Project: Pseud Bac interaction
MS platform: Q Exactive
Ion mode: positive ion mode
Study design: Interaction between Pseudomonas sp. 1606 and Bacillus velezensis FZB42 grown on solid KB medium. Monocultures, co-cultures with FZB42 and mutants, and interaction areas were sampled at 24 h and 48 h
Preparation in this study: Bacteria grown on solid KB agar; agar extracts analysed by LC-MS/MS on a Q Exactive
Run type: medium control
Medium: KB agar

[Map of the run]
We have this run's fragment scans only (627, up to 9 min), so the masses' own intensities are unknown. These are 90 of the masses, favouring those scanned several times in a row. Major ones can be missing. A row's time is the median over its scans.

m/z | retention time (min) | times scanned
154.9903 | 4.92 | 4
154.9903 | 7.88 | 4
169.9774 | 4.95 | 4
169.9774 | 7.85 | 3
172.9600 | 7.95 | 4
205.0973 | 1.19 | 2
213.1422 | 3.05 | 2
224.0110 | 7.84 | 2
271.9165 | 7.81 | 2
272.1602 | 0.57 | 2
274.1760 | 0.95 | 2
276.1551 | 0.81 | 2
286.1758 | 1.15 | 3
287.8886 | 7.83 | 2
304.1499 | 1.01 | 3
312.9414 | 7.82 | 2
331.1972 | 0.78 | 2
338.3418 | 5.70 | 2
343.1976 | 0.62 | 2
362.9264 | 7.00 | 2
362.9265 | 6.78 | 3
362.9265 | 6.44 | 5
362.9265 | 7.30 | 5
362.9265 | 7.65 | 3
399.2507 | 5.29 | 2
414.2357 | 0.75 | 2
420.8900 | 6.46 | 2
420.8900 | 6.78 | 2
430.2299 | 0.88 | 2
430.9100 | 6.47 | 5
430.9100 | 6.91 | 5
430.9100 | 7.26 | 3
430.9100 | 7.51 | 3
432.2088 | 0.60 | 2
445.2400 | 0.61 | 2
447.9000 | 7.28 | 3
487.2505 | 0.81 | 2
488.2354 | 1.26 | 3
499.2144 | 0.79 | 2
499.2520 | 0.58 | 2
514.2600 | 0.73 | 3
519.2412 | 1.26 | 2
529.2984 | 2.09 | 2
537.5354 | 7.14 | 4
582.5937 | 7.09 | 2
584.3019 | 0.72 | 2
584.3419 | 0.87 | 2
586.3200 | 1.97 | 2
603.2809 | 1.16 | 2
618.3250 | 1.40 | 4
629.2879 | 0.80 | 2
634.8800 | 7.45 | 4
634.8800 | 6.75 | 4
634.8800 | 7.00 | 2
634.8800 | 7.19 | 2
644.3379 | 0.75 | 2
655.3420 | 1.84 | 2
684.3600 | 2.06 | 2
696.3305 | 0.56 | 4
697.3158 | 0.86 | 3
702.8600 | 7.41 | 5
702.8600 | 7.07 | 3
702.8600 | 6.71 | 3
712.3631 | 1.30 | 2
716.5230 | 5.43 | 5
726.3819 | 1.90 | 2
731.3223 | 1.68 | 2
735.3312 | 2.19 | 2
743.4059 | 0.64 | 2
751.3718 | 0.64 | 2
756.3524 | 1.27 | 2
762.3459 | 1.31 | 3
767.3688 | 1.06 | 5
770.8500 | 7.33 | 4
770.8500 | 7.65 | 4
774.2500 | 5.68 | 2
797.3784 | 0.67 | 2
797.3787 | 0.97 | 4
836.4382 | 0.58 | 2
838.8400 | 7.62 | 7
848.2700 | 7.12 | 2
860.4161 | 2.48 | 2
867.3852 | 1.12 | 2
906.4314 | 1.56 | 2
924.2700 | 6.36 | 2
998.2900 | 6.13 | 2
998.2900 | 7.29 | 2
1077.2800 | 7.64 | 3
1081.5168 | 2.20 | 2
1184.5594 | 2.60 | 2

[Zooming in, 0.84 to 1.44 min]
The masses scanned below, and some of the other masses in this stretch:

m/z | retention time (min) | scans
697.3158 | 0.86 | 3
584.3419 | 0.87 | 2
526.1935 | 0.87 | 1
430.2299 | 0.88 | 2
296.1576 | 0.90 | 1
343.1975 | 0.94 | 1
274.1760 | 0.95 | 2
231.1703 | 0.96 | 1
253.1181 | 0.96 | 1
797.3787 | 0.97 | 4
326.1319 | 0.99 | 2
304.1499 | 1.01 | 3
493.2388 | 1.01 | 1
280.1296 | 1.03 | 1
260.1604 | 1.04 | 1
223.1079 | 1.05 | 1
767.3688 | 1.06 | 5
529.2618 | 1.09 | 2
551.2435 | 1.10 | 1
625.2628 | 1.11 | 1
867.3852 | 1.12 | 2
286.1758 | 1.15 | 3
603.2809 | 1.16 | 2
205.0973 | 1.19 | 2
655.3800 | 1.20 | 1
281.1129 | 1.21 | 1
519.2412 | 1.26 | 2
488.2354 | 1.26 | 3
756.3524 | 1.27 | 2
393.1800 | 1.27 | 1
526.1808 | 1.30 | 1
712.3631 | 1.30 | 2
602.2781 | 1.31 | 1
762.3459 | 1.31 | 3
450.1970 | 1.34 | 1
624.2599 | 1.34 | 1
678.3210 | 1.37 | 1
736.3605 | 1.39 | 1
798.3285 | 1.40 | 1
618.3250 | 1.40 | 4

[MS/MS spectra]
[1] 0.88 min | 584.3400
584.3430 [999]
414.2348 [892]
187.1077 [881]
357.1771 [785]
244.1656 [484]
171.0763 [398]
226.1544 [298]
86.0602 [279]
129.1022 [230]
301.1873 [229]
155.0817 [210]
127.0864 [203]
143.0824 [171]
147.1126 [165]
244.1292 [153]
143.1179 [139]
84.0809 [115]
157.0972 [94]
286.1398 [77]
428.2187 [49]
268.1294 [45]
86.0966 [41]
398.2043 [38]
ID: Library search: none. No formula scored well. Low-mass fragments fit 171.0763 C7H11N2O3+, 157.0972 C7H13N2O2+, 155.0817 C7H11N2O2+, 147.1126 C6H15N2O2+, 143.1179 C7H15N2O+, 129.1022 C6H13N2O+, 127.0864 C6H11N2O+, 86.0602 C4H8NO+, 84.0809 C5H10N+.

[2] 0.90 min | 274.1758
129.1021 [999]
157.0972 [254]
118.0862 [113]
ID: [M+H]+ of C12H23N3O4; a weak lead is Gly-Val-Val, CC(C)C(NC(=O)C(NC(=O)CN)C(C)C)C(=O)O or something close to it.
Peak assignments:
- 157.0972 C7H13N2O2+
- 129.1021 C6H13N2O+
- 118.0862 C5H12NO2+

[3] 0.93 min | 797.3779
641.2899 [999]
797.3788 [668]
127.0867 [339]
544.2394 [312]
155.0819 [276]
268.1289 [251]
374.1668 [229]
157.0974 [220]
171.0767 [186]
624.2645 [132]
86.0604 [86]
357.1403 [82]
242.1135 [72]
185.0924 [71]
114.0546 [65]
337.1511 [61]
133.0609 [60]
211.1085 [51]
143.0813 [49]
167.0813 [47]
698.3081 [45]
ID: Ion formula probably C33H53N10O13+.
Ranked candidates for C33H52N10O13 [M+H]+:
- CC(C)C(N)C(=O)NCC(=O)N1CCCC1C(=O)N1CC(O)CC1C(=O)NCC(=O)N1CCCC1C(=O)NC(CO)C(=O)NCC(=O)NC(CC(N)=O)C(=O)O (in silico): 13%
- something else: 87%
Peak assignments:
- 797.3788 C33H53N10O13+ (precursor)
- 698.3081 C28H44N9O12+ (loss of C5H9NO)
- 268.1289 C12H18N3O4+
- 242.1135 C10H16N3O4+
- 211.1085 C10H15N2O3+
- 185.0924 C8H13N2O3+
- 171.0767 C7H11N2O3+
- 167.0813 C8H11N2O2+
- 157.0974 C7H13N2O2+
- 155.0819 C7H11N2O2+
- 143.0813 C6H11N2O2+
- 133.0609 C4H9N2O3+
- 127.0867 C6H11N2O+
- 114.0546 C5H8NO2+
- 86.0604 C4H8NO+

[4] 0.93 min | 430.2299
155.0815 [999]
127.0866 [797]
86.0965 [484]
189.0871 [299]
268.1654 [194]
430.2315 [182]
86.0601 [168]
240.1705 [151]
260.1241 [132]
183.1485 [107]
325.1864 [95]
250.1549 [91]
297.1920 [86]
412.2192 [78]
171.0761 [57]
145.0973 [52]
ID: Likely formula C18H31N5O7 ([M+H]+, ion C18H32N5O7+). Likely class: Polypeptides.
Ranked candidates for C18H31N5O7 [M+H]+:
- CC(C)CC(NC(=O)C1CCCN1C(=O)CN)C(=O)NCC(=O)NC(CO)C(=O)O: 7%
- CCC(C)C(NC(=O)C1CCCN1C(=O)CN)C(=O)NCC(=O)NC(CO)C(=O)O: 4%
- something else: 89%
Peak assignments:
- 430.2315 C18H32N5O7+ (precursor)
- 412.2192 C18H30N5O6+ (loss of H2O)
- 325.1864 C15H25N4O4+
- 268.1654 C13H22N3O3+
- 260.1241 C10H18N3O5+
- 250.1549 C13H20N3O2+
- 240.1705 C12H22N3O2+
- 189.0871 C7H13N2O4+
- 183.1485 C10H19N2O+
- 171.0761 C7H11N2O3+
- 155.0815 C7H11N2O2+
- 145.0973 C6H13N2O2+
- 127.0866 C6H11N2O+
- 86.0965 C5H12N+
- 86.0601 C4H8NO+

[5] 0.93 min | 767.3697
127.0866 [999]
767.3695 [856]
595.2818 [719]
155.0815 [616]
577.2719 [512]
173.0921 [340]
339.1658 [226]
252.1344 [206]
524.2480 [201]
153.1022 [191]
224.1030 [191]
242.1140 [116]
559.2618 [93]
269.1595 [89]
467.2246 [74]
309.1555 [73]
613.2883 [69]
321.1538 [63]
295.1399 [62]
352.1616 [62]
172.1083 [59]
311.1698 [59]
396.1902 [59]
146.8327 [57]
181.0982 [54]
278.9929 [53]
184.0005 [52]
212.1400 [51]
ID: Ion formula probably C32H51N10O12+. A better scan would help confirm this.
Peak assignments:
- 767.3695 C32H51N10O12+ (precursor)
- 269.1595 C11H25O7+
- 252.1344 C12H18N3O3+
- 224.1030 C10H14N3O3+
- 212.1400 C10H18N3O2+
- 181.0982 C9H13N2O2+
- 173.0921 C7H13N2O3+
- 172.1083 C7H14N3O2+
- 155.0815 C7H11N2O2+
- 153.1022 C8H13N2O+
- 127.0866 C6H11N2O+

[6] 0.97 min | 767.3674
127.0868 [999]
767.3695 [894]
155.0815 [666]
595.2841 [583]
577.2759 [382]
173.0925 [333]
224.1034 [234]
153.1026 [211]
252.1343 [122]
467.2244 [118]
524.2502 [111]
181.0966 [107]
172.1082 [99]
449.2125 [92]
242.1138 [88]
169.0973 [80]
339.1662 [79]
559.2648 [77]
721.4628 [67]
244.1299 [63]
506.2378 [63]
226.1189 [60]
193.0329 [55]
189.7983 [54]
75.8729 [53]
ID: Ion formula probably C32H51N10O12+. A better scan would help confirm this.
Peak assignments:
- 767.3695 C32H51N10O12+ (precursor)
- 252.1343 C12H18N3O3+
- 242.1138 C10H16N3O4+
- 226.1189 C10H16N3O3+
- 224.1034 C10H14N3O3+
- 181.0966 C9H13N2O2+
- 173.0925 C7H13N2O3+
- 172.1082 C7H14N3O2+
- 169.0973 C8H13N2O2+
- 155.0815 C7H11N2O2+
- 153.1026 C8H13N2O+
- 127.0868 C6H11N2O+

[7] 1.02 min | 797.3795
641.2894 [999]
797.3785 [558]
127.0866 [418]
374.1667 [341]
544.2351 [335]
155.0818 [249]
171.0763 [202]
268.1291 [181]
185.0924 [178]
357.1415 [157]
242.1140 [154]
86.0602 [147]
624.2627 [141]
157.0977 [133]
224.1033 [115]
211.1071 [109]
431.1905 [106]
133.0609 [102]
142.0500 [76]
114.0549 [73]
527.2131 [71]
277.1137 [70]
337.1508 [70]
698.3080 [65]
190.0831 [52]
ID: Ion formula probably C33H53N10O13+.
Ranked candidates for C33H52N10O13 [M+H]+:
- CC(C)C(N)C(=O)NCC(=O)N1CCCC1C(=O)N1CC(O)CC1C(=O)NCC(=O)N1CCCC1C(=O)NC(CO)C(=O)NCC(=O)NC(CC(N)=O)C(=O)O (in silico): 13%
- something else: 87%
Peak assignments:
- 797.3785 C33H53N10O13+ (precursor)
- 698.3080 C28H44N9O12+ (loss of C5H9NO)
- 277.1137 C9H17N4O6+
- 268.1291 C12H18N3O4+
- 224.1033 C10H14N3O3+
- 211.1071 C10H15N2O3+
- 185.0924 C8H13N2O3+
- 171.0763 C7H11N2O3+
- 157.0977 C7H13N2O2+
- 155.0818 C7H11N2O2+
- 142.0500 C6H8NO3+
- 133.0609 C4H9N2O3+
- 127.0866 C6H11N2O+
- 114.0549 C5H8NO2+
- 86.0602 C4H8NO+

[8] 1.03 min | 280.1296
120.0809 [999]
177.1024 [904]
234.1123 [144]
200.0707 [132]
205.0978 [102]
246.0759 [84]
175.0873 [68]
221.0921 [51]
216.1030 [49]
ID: [M+H]+ of C13H17N3O4; a weak lead is asparaginyl-phenylalanine, NC(=O)CC(N)C(=O)NC(Cc1ccccc1)C(=O)O or something close to it. Likely class: Carboxylic acids and derivatives.
Peak assignments:
- 221.0921 C11H13N2O3+ (loss of C2H5NO)
- 205.0978 C11H13N2O2+ (loss of C2H5NO2)
- 200.0707 C12H10NO2+
- 177.1024 C10H13N2O+
- 175.0873 C10H11N2O+
- 120.0809 C8H10N+

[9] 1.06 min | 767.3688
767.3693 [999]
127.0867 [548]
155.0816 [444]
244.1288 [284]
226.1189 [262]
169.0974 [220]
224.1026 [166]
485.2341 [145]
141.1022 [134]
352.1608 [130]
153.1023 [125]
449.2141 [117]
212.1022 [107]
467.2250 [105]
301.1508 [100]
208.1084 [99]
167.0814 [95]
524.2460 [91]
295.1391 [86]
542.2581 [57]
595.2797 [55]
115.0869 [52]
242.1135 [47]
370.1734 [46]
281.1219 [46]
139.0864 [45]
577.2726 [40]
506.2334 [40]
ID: Likely formula C32H50N10O12 ([M+H]+, ion C32H51N10O12+).
Ranked candidates for C32H50N10O12 [M+H]+:
- CC(NC(=O)C1CCCN1C(=O)CN)C(=O)NCC(=O)N1CCCC1C(=O)NC(CO)C(=O)NCC(=O)N1CCCC1C(=O)NC(C)C(=O)NCC(=O)O (in silico): 12%
- something else: 88%
Peak assignments:
- 767.3693 C32H51N10O12+ (precursor)
- 595.2797 C20H39N10O11+
- 244.1288 C10H18N3O4+
- 242.1135 C10H16N3O4+
- 226.1189 C10H16N3O3+
- 224.1026 C10H14N3O3+
- 212.1022 C9H14N3O3+
- 208.1084 C10H14N3O2+
- 169.0974 C8H13N2O2+
- 167.0814 C8H11N2O2+
- 155.0816 C7H11N2O2+
- 153.1023 C8H13N2O+
- 141.1022 C7H13N2O+
- 139.0864 C7H11N2O+
- 127.0867 C6H11N2O+
- 115.0869 C5H11N2O+

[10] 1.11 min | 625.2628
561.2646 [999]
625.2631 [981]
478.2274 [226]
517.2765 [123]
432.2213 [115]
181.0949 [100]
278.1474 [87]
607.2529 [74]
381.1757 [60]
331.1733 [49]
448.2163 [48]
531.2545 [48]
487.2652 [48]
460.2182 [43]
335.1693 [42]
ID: Ion formula probably C25H42N6NaO9S+. Likely class: Polypeptides. This ion alone may not settle the call.
Peak assignments:
- 625.2631 C25H42N6NaO9S+ (precursor)
- 607.2529 C25H40N6NaO8S+ (loss of H2O)
- 561.2646 C24H38N6NaO8+ (loss of CH4OS)
- 478.2274 C20H33N5NaO7+
- 278.1474 C12H21N3NaO3+
- 181.0949 C7H14N2NaO2+

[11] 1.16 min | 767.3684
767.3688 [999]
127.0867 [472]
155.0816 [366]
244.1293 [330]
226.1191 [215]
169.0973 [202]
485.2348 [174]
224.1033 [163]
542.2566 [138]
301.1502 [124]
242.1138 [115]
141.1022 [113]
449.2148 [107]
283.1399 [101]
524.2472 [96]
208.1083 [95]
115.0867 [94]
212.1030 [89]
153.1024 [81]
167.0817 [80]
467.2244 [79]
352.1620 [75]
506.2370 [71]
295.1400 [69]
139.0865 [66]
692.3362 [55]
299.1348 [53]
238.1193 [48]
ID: Likely formula C32H50N10O12 ([M+H]+, ion C32H51N10O12+).
Ranked candidates for C32H50N10O12 [M+H]+:
- CC(NC(=O)C1CCCN1C(=O)CN)C(=O)NCC(=O)N1CCCC1C(=O)NC(CO)C(=O)NCC(=O)N1CCCC1C(=O)NC(C)C(=O)NCC(=O)O (in silico): 12%
- something else: 88%
Peak assignments:
- 767.3688 C32H51N10O12+ (precursor)
- 692.3362 C30H46N9O10+ (loss of C2H5NO2)
- 542.2566 C22H36N7O9+
- 244.1293 C10H18N3O4+
- 242.1138 C10H16N3O4+
- 238.1193 C11H16N3O3+
- 226.1191 C10H16N3O3+
- 224.1033 C10H14N3O3+
- 212.1030 C9H14N3O3+
- 208.1083 C10H14N3O2+
- 169.0973 C8H13N2O2+
- 167.0817 C8H11N2O2+
- 155.0816 C7H11N2O2+
- 153.1024 C8H13N2O+
- 141.1022 C7H13N2O+
- 139.0865 C7H11N2O+
- 127.0867 C6H11N2O+
- 115.0867 C5H11N2O+

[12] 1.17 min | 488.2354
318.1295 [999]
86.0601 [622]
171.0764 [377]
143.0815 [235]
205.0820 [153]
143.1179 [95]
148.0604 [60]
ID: [M+H]+ of C20H33N5O9; a weak lead is CC(C)CC(NC(=O)CN)C(=O)N1CC(O)CC1C(=O)NCC(=O)NC(CCC(=O)O)C(=O)O or something close to it. Likely class: Carboxylic acids and derivatives.
Ranked candidates for C20H33N5O9 [M+H]+:
- CC(C)CC(NC(=O)CN)C(=O)N1CC(O)CC1C(=O)NCC(=O)NC(CCC(=O)O)C(=O)O: 41%
- CCC(C)C(NC(=O)CN)C(=O)N1CC(O)CC1C(=O)NCC(=O)NC(CCC(=O)O)C(=O)O (in silico): 4%
- something else: 55%
Peak assignments:
- 318.1295 C12H20N3O7+
- 205.0820 C7H13N2O5+
- 171.0764 C7H11N2O3+
- 148.0604 C5H10NO4+
- 143.1179 C7H15N2O+
- 143.0815 C6H11N2O2+
- 86.0601 C4H8NO+

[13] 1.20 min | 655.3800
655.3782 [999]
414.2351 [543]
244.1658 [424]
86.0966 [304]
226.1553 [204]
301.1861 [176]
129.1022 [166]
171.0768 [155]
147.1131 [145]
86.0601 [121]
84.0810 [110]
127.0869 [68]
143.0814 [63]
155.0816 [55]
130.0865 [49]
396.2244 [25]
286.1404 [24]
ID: Likely formula C29H50N8O9 ([M+H]+, ion C29H51N8O9+).
Peak assignments:
- 655.3782 C29H51N8O9+ (precursor)
- 414.2351 C18H32N5O6+
- 244.1658 C11H22N3O3+
- 226.1553 C11H20N3O2+
- 171.0768 C7H11N2O3+
- 155.0816 C7H11N2O2+
- 147.1131 C6H15N2O2+
- 143.0814 C6H11N2O2+
- 130.0865 C6H12NO2+
- 129.1022 C6H13N2O+
- 127.0869 C6H11N2O+
- 86.0966 C5H12N+
- 86.0601 C4H8NO+
- 84.0810 C5H10N+

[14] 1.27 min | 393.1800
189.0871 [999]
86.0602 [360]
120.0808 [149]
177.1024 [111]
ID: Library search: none. Candidate ion formulas, none certain: C23H25N2O4+, score 0.26. Low-mass fragments fit 120.0808 C8H10N+, 86.0602 C4H8NO+.

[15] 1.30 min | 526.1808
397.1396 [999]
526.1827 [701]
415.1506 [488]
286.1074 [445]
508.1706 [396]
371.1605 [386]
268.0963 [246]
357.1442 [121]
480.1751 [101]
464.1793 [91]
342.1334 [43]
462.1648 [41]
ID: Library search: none. Candidate ion formulas, none certain: C26H28N3O9+, score 0.18. Precursor loses H2O to 508.1706, CH2O2 to 480.1751, C5H7NO3 to 397.1396.

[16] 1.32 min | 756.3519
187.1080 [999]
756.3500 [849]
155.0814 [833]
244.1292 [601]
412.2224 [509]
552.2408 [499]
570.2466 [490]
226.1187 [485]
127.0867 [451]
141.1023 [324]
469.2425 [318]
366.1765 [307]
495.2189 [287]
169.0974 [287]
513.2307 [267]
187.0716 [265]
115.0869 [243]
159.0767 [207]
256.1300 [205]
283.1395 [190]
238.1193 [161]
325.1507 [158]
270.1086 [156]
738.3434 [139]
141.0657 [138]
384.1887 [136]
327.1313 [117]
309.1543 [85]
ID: Ion formula probably C31H50N9O13+.
Peak assignments:
- 756.3500 C31H50N9O13+ (precursor)
- 738.3434 C31H48N9O12+ (loss of H2O)
- 412.2224 C23H30N3O4+
- 309.1543 C13H25O8+
- 270.1086 C11H16N3O5+
- 244.1292 C10H18N3O4+
- 238.1193 C11H16N3O3+
- 226.1187 C10H16N3O3+
- 187.1080 C8H15N2O3+
- 187.0716 C7H11N2O4+
- 169.0974 C8H13N2O2+
- 159.0767 C6H11N2O3+
- 155.0814 C7H11N2O2+
- 141.1023 C7H13N2O+
- 141.0657 C6H9N2O2+
- 127.0867 C6H11N2O+
- 115.0869 C5H11N2O+

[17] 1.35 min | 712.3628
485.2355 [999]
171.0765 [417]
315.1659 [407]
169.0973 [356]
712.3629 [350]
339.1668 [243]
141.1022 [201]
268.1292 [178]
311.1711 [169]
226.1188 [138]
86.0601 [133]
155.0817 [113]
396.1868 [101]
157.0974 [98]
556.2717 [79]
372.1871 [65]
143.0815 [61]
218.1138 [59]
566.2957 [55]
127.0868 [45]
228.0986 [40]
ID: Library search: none. Candidate ion formulas, none certain: C30H50N9O11+, score 0.10. Low-mass fragments fit 171.0765 C7H11N2O3+, 169.0973 C8H13N2O2+, 157.0974 C7H13N2O2+, 155.0817 C7H11N2O2+, 143.0815 C6H11N2O2+, 141.1022 C7H13N2O+, 86.0601 C4H8NO+.

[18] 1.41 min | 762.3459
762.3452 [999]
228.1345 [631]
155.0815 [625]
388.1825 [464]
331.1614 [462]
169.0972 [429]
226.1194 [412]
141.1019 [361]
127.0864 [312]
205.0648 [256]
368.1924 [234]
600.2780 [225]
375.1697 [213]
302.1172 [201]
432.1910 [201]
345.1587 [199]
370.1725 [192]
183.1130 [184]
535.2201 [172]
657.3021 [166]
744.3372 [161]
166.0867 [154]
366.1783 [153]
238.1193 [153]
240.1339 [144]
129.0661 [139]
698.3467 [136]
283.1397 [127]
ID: Ion formula probably C30H52N9O12S+.
Peak assignments:
- 762.3452 C30H52N9O12S+ (precursor)
- 744.3372 C30H50N9O11S+ (loss of H2O)
- 698.3467 C29H48N9O11+ (loss of CH4OS)
- 240.1339 C11H18N3O3+
- 155.0815 C7H11N2O2+
- 141.1019 C7H13N2O+
- 129.0661 C5H9N2O2+
- 127.0864 C6H11N2O+

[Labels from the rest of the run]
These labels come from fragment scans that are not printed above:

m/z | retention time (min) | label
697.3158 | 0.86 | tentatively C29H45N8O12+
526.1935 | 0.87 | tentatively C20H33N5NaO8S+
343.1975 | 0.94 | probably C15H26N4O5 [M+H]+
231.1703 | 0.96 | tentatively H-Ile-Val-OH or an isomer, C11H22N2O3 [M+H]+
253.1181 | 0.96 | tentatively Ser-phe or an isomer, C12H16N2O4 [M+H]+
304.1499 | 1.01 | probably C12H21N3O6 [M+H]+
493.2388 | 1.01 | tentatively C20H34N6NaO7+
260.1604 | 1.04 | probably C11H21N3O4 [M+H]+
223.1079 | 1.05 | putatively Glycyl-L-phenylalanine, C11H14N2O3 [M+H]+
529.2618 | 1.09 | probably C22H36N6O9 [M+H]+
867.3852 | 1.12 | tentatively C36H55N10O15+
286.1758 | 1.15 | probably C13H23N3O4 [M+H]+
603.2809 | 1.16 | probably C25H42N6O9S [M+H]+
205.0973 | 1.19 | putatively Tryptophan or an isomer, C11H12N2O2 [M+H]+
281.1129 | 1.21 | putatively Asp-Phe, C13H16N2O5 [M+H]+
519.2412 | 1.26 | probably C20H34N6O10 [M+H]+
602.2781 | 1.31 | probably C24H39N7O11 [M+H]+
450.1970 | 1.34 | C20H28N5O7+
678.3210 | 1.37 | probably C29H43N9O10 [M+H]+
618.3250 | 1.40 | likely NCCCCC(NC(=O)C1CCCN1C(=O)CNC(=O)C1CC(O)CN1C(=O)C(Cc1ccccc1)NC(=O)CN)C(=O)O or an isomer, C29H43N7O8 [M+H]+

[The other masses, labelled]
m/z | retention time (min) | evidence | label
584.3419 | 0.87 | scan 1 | no label
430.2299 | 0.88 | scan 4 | probably C18H31N5O7 [M+H]+
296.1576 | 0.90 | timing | probably [M+Na]+ of the molecule that gives 274.1760 (tentatively Gly-Val-Val or an isomer)
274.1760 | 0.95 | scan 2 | tentatively Gly-Val-Val or an isomer, C12H23N3O4 [M+H]+
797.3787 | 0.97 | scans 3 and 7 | tentatively C33H53N10O13+
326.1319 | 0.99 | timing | probably [M+Na]+ of the molecule that gives 304.1499 (C12H21N3O6)
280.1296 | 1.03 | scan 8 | tentatively asparaginyl-phenylalanine or an isomer, C13H17N3O4 [M+H]+
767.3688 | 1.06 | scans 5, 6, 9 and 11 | probably C32H50N10O12 [M+H]+
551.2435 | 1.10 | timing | probably [M+Na]+ of the molecule that gives 529.2618 (C22H36N6O9)
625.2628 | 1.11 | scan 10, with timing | probably [M+Na]+ of the molecule that gives 603.2809 (C25H42N6O9S)
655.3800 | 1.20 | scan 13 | probably C29H50N8O9 [M+H]+
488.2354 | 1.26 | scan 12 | tentatively CC(C)CC(NC(=O)CN)C(=O)N1CC(O)CC1C(=O)NCC(=O)NC(CCC(=O)O)C(=O)O or an isomer, C20H33N5O9 [M+H]+
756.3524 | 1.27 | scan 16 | tentatively C31H50N9O13+
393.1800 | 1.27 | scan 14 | no label
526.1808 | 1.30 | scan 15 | no label
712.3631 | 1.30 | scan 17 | no label
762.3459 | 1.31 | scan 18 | tentatively C30H52N9O12S+
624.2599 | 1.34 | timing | probably [M+Na]+ of the molecule that gives 602.2781 (C24H39N7O11)
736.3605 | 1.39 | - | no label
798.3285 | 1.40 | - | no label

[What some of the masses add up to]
- At 0.95 min, 2 masses probably come from one molecule, tentatively Gly-Val-Val or an isomer (C12H23N3O4): 274.1760 [M+H]+ and 296.1576 [M+Na]+.
- At 1.01 min, 2 masses probably come from one molecule, C12H21N3O6: 304.1499 [M+H]+ and 326.1319 [M+Na]+.
- At 1.09 min, 2 masses probably come from one molecule, C22H36N6O9: 529.2618 [M+H]+ and 551.2435 [M+Na]+.
- At 1.16 min, 2 masses probably come from one molecule, C25H42N6O9S: 603.2809 [M+H]+ and 625.2628 [M+Na]+.
- At 1.31 min, 2 masses probably come from one molecule, C24H39N7O11: 602.2781 [M+H]+ and 624.2599 [M+Na]+.